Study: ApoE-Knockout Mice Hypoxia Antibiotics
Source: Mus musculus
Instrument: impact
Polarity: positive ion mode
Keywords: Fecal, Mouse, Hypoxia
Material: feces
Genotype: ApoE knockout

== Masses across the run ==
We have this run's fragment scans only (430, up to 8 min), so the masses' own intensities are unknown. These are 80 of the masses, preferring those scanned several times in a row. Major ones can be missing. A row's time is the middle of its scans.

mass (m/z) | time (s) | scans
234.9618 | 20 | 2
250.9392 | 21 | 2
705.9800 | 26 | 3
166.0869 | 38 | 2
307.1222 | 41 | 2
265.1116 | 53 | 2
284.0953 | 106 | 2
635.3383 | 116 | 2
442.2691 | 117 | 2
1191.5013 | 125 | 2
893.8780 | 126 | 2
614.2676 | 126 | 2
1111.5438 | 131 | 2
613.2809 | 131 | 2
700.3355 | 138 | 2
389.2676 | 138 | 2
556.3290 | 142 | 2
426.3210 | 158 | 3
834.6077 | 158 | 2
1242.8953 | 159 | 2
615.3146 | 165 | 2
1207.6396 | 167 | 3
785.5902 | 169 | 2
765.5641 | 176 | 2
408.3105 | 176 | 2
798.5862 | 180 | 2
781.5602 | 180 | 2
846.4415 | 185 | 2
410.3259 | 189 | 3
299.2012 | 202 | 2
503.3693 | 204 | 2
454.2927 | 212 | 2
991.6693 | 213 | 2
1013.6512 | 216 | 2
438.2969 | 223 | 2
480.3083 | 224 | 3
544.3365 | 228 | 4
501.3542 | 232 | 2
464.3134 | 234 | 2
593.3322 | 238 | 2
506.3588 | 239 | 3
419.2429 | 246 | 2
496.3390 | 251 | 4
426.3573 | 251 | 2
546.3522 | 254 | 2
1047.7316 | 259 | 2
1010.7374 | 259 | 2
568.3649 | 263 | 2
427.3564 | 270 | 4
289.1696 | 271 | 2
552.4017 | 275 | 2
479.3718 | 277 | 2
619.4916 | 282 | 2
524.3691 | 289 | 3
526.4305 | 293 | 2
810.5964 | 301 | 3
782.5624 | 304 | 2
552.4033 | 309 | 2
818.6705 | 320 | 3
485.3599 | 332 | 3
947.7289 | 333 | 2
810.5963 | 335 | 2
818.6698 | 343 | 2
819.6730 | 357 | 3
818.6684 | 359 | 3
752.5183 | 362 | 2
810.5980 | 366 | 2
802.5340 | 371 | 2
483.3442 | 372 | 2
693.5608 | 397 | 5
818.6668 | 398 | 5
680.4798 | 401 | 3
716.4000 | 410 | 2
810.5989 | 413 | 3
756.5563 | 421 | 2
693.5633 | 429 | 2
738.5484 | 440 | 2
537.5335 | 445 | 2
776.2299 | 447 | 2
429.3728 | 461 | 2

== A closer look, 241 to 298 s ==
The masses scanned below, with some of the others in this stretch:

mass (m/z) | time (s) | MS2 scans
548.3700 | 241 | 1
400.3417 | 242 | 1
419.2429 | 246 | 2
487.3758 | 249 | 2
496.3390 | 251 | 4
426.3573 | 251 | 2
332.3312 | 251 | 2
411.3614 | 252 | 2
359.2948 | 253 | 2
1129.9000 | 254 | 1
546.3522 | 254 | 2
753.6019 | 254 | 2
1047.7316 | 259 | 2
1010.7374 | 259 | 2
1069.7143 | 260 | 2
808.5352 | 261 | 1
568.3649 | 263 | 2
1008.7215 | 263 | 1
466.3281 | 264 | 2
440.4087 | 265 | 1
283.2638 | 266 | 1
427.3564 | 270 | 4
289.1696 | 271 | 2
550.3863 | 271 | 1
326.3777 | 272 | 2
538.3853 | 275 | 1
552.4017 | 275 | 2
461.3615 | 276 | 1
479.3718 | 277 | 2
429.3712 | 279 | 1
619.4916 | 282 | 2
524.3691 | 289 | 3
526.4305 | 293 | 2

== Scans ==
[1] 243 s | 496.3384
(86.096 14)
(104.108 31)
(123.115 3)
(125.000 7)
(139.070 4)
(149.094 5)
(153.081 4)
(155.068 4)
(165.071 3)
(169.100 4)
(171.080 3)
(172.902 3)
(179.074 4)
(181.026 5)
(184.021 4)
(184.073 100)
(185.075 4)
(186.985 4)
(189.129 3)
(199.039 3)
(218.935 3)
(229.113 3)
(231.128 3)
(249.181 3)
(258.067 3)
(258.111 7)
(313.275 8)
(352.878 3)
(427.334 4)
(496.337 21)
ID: LPC 16:0, C24H50NO7P, [M+H]+; lysophosphatidylcholine by its class-specific fragments.
Peak formulas, by exact mass: 86.096: C5H12N+; 104.108: C5H14NO+; 125.000: C2H6O4P+; 169.100: C6H18O3P+; 181.026: C5H10O5P+; 184.073: C5H15NO4P+; 313.275: C19H37O3+; 496.337: precursor

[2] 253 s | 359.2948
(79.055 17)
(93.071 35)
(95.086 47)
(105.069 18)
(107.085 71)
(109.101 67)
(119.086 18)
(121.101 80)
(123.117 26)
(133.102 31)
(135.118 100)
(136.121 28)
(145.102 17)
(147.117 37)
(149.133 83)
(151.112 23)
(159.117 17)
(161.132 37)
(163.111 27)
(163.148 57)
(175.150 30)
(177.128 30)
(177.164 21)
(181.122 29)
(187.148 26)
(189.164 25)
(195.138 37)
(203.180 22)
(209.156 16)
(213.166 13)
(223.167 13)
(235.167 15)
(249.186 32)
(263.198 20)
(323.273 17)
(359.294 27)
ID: Ion formula C24H39O2+; adduct and structure open. Class: Steroids and steroid derivatives.
Peak formulas, by exact mass: 79.055: C6H7+; 93.071: C7H9+; 95.086: C7H11+; 105.069: C8H9+; 107.085: C8H11+; 109.101: C8H13+; 119.086: C9H11+; 121.101: C9H13+; 123.117: C9H15+; 133.102: C10H13+; 135.118: C10H15+; 145.102: C11H13+; 147.117: C11H15+; 149.133: C11H17+; 151.112: C10H15O+; 159.117: C12H15+; 161.132: C12H17+; 163.111: C11H15O+; 163.148: C12H19+; 175.150: C13H19+; 177.128: C12H17O+; 177.164: C13H21+; 181.122: C11H17O2+; 187.148: C14H19+; 189.164: C14H21+; 195.138: C12H19O2+; 203.180: C15H23+; 213.166: C16H21+; 249.186: C16H25O2+; 323.273: C24H35+ loss of 2 H2O; 359.294: precursor

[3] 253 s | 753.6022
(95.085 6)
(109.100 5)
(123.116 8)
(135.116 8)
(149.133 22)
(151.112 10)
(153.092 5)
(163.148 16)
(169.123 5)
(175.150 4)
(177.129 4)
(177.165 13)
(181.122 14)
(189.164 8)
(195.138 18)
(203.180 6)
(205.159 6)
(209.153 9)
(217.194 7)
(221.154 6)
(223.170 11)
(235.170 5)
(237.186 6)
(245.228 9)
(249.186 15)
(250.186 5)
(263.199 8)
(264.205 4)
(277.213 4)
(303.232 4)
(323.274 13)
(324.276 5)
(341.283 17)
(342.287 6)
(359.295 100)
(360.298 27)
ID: Ion formula C48H81O6+; adduct and structure open. Class: Steroids and steroid derivatives.
Peak formulas, by exact mass: 95.085: C7H11+; 123.116: C9H15+; 135.116: C10H15+; 149.133: C11H17+; 151.112: C10H15O+; 153.092: C9H13O2+; 163.148: C12H19+; 169.123: C10H17O2+; 175.150: C13H19+; 177.129: C12H17O+; 177.165: C13H21+; 181.122: C11H17O2+; 189.164: C14H21+; 195.138: C12H19O2+; 203.180: C15H23+; 205.159: C14H21O+; 209.153: C13H21O2+; 217.194: C16H25+; 221.154: C14H21O2+; 223.170: C14H23O2+; 235.170: C15H23O2+; 237.186: C15H25O2+; 245.228: C18H29+; 249.186: C16H25O2+; 263.199: C17H27O2+; 303.232: C20H31O2+; 323.274: C24H35+; 341.283: C24H37O+; 359.295: C24H39O2+

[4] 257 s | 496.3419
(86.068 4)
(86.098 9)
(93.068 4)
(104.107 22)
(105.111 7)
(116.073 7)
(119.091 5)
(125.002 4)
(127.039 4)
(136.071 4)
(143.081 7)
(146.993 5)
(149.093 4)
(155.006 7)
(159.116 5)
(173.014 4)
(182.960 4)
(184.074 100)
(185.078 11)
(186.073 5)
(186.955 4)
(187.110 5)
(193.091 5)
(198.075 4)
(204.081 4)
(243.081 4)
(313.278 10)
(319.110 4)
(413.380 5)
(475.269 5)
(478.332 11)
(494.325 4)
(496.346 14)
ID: Lipid: LPC 16:0 (C24H50NO7P, [M+H]+). The spectrum gives chain length, not branching or attachment site.
Peak formulas, by exact mass: 104.107: C5H14NO+; 127.039: C6H7O3+; 159.116: C12H15+; 184.074: C5H15NO4P+; 198.075: C9H12NO4+; 478.332: C24H49NO6P+ loss of H2O

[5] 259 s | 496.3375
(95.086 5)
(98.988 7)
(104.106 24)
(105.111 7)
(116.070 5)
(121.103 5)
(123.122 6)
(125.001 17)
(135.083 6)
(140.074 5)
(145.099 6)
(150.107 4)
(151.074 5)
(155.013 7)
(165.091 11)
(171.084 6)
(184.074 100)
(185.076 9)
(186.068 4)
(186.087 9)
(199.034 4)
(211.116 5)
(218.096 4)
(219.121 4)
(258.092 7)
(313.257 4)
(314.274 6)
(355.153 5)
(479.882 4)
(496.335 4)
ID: Fragments are those of a lysophosphatidylcholine. Mass fits LPC 16:0, C24H50NO7P, as [M+H]+. The spectrum gives chain length, not branching or attachment site.
Peak formulas, by exact mass: 95.086: C7H11+; 104.106: C5H14NO+; 116.070: C5H10NO2+; 125.001: C2H6O4P+; 151.074: C9H11O2+; 165.091: C10H13O2+; 184.074: C5H15NO4P+; 496.335: precursor

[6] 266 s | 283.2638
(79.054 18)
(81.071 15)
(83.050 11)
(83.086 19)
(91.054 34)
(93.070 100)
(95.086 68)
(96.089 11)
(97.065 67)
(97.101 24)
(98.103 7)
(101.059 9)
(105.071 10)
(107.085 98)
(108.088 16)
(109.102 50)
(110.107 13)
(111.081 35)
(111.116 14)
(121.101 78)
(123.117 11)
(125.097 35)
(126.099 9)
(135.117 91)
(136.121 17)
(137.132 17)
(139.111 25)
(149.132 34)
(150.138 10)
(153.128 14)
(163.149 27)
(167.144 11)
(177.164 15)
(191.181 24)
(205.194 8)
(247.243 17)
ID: C18H35O2+; most likely C18H34O2 as [M+H]+. No structure assigned. Class: Fatty Acyls.
Peak formulas, by exact mass: 79.054: C6H7+; 81.071: C6H9+; 83.050: C5H7O+; 83.086: C6H11+; 91.054: C7H7+; 93.070: C7H9+; 95.086: C7H11+; 97.065: C6H9O+; 97.101: C7H13+; 101.059: C5H9O2+; 105.071: C8H9+; 107.085: C8H11+; 109.102: C8H13+; 111.081: C7H11O+; 111.116: C8H15+; 121.101: C9H13+; 123.117: C9H15+; 125.097: C8H13O+; 135.117: C10H15+; 137.132: C10H17+; 139.111: C9H15O+; 149.132: C11H17+; 153.128: C10H17O+; 167.144: C11H19O+; 205.194: C15H25+; 247.243: C18H31+ loss of 2 H2O

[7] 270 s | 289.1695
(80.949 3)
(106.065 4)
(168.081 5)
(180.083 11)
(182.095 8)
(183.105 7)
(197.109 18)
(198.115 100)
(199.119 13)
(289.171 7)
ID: Tentatively DTPD, Cc1ccccc1Nc1ccc(Nc2ccccc2C)cc1 (C20H20N2, [M+H]+). Class: Benzene and substituted derivatives.
Peak formulas, by exact mass: 106.065: C7H8N+; 168.081: C12H10N+; 182.095: C13H12N+; 197.109: C13H13N2+ loss of C7H8
Ranked candidates for C20H20N2 [M+H]+: DTPD, Cc1ccccc1Nc1ccc(Nc2ccccc2C)cc1 0.66; 1-N,4-N-bis(4-methylphenyl)benzene-1,4-diamine, Cc1ccc(Nc2ccc(Nc3ccc(C)cc3)cc2)cc1 0.08; 1-N,4-N-bis(3-methylphenyl)benzene-1,4-diamine, Cc1cccc(Nc2ccc(Nc3cccc(C)c3)cc2)c1 0.03; something else 0.23

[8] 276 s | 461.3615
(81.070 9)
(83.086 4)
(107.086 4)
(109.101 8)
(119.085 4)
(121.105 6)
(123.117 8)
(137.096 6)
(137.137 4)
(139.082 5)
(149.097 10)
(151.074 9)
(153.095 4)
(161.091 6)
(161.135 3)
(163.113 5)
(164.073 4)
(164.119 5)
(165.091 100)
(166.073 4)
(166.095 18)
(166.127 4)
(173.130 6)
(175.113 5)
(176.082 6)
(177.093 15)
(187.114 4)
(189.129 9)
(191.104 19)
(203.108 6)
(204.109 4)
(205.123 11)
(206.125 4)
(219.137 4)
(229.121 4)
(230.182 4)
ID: C29H49O4+; most likely C29H48O4 as [M+H]+. No structure assigned. Class: Prenol lipids.
Peak formulas, by exact mass: 81.070: C6H9+; 83.086: C6H11+; 109.101: C8H13+; 123.117: C9H15+; 137.096: C9H13O+; 149.097: C10H13O+; 163.113: C11H15O+; 165.091: C10H13O2+; 177.093: C11H13O2+; 189.129: C13H17O+; 203.108: C13H15O2+; 205.123: C13H17O2+
Ranked candidates for C29H48O4 [M+H]+: 13'-carboxy-alpha-tocopherol, Cc1c(C)c2c(c(C)c1O)CCC(C)(CCCC(C)CCCC(C)CCCC(C)C(=O)O)O2 0.40; something else 0.60

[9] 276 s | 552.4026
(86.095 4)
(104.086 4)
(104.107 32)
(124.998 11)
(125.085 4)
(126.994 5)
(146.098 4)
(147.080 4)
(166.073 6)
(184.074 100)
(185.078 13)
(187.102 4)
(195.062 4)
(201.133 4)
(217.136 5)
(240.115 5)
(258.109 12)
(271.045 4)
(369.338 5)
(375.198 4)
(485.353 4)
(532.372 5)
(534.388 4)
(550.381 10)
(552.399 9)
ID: LPC 20:0, C28H58NO7P, [M+H]+; lysophosphatidylcholine by its class-specific fragments.
Peak formulas, by exact mass: 104.107: C5H14NO+; 258.109: C8H21NO6P+; 369.338: C23H45O3+; 552.399: precursor

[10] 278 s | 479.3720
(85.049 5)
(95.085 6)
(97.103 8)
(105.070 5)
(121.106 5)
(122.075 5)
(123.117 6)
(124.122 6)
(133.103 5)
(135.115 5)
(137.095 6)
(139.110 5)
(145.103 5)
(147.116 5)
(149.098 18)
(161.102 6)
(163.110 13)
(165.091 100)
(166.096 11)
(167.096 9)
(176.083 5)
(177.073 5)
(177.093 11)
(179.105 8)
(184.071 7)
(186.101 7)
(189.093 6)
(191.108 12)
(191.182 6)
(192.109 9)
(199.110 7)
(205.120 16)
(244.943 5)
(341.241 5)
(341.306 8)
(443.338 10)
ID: Ion formula probably C29H51O5+.
Peak formulas, by exact mass: 95.085: C7H11+; 105.070: C8H9+; 123.117: C9H15+; 147.116: C11H15+; 165.091: C10H13O2+; 191.108: C12H15O2+; 341.306: C21H41O3+
Ranked candidates for C29H50O5 [M+H]+: Cc1c(C)c2c(c(C)c1O)CCC(C)(CCCC(CO)CCCC(CO)CCCC(C)CO)O2 0.15; Cc1c(C)c2c(c(C)c1O)CCC(C)(CCCC(C)CCCC(C)(O)CCC(O)C(C)(C)O)O2 0.14; CCC(O)C(O)CCC(C)(O)CCCC(C)CCCC1(C)CCc2c(C)c(O)c(C)c(C)c2O1 0.06; Cc1c(C)c2c(c(C)c1O)CCC(C)(CCCC(C)CCCC(C)(O)CCCC(C)(O)CO)O2 (in silico) 0.03; something else 0.62

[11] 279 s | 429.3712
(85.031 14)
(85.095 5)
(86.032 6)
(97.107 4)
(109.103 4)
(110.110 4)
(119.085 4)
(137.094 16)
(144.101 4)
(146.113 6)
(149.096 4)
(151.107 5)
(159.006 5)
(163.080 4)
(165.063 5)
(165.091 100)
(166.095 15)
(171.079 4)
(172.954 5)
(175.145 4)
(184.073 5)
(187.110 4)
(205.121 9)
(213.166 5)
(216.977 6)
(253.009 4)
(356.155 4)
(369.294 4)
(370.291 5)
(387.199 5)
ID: Ion formula C29H49O2+; adduct and structure open. A better scan would help confirm this.
Peak formulas, by exact mass: 119.085: C9H11+; 149.096: C10H13O+; 165.091: C10H13O2+; 187.110: C13H15O+; 205.121: C13H17O2+

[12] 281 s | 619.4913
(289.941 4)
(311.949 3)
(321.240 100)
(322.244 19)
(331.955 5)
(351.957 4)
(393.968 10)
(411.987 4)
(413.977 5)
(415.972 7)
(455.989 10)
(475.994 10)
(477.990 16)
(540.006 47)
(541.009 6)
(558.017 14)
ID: Ion formula C36H68NaO6+; adduct and structure open. Some main peaks are unassigned, so the spectrum may be mixed.

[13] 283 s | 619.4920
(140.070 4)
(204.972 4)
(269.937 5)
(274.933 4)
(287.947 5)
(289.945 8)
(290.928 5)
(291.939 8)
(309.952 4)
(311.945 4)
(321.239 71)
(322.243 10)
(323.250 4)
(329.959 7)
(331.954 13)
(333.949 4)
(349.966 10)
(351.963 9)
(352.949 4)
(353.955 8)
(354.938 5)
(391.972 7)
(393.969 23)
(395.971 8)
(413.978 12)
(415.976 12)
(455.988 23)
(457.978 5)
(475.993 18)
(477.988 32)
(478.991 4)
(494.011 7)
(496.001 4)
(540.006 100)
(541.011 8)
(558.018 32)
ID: Ion formula probably C36H68NaO6+. A better scan would help confirm this. Some main peaks are unassigned, so the spectrum may be mixed.

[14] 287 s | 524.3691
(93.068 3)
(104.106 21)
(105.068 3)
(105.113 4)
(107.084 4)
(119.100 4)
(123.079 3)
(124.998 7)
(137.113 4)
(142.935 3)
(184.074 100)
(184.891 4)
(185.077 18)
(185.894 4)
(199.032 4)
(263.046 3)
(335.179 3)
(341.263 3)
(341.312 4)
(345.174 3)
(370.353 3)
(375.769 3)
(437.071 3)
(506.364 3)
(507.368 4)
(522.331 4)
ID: Lipid: LPC 18:0 (C26H54NO7P, [M+H]+). Branching and the place of the chain on the backbone are not determined.

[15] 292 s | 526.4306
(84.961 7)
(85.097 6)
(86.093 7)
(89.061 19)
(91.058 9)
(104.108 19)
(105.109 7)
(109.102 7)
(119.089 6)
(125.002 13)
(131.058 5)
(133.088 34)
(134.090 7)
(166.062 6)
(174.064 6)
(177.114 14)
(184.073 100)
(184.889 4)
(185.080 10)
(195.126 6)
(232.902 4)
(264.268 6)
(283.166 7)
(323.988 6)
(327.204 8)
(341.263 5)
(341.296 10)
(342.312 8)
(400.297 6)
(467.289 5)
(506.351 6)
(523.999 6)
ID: By mass alone: 109.102 C8H13+, 104.108 C5H14NO+, 89.061 C4H9O2+.

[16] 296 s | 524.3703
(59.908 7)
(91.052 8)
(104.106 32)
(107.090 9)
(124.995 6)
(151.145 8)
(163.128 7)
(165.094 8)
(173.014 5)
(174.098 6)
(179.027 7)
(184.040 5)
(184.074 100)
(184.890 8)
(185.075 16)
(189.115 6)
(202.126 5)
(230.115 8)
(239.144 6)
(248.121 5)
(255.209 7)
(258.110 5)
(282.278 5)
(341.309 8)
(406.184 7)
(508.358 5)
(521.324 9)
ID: Lipid: LPC 18:0 (C26H54NO7P, [M+H]+). The spectrum gives chain length, not branching or attachment site.
Peak formulas, by exact mass: 104.106: C5H14NO+; 184.074: C5H15NO4P+; 230.115: C7H21NO5P+; 239.144: C17H19O+; 258.110: C8H21NO6P+; 282.278: C18H36NO+

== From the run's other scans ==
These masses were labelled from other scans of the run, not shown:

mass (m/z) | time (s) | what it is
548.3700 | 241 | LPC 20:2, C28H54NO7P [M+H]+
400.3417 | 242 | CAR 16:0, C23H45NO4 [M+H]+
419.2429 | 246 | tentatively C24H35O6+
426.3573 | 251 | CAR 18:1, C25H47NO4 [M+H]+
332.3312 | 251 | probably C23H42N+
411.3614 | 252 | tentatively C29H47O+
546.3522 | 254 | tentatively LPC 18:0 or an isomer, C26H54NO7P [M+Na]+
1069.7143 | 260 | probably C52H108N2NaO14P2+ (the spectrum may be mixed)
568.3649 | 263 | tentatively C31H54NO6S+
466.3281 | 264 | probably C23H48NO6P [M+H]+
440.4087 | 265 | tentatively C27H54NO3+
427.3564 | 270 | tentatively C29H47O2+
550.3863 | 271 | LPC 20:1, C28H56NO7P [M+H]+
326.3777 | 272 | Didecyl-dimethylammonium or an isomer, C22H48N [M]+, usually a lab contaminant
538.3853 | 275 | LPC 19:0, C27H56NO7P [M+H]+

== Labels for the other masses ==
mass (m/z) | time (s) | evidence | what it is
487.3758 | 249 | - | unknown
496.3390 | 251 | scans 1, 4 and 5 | LPC 16:0, C24H50NO7P [M+H]+
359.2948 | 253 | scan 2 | C24H39O2+
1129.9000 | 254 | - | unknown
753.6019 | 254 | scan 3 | C48H81O6+
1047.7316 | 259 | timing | probably [2M+H]+ of the molecule that gives 546.3522 (tentatively LPC 18:0 or an isomer)
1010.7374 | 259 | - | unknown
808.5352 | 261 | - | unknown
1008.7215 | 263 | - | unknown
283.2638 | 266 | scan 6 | probably C18H34O2 [M+H]+
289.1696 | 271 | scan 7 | tentatively DTPD, C20H20N2 [M+H]+, usually a lab contaminant
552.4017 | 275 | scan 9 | LPC 20:0, C28H58NO7P [M+H]+
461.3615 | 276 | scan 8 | probably C29H48O4 [M+H]+
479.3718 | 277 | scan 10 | tentatively C29H51O5+
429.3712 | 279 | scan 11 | probably C29H49O2+
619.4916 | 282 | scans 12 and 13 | probably C36H68NaO6+ (the spectrum may be mixed)
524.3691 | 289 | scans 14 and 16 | LPC 18:0, C26H54NO7P [M+H]+
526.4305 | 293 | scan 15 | unknown

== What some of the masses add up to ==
- At 254 s, 2 masses probably come from one molecule, tentatively LPC 18:0 or an isomer (C26H54NO7P): 546.3522 [M+Na]+ and 1047.7316 [2M+H]+.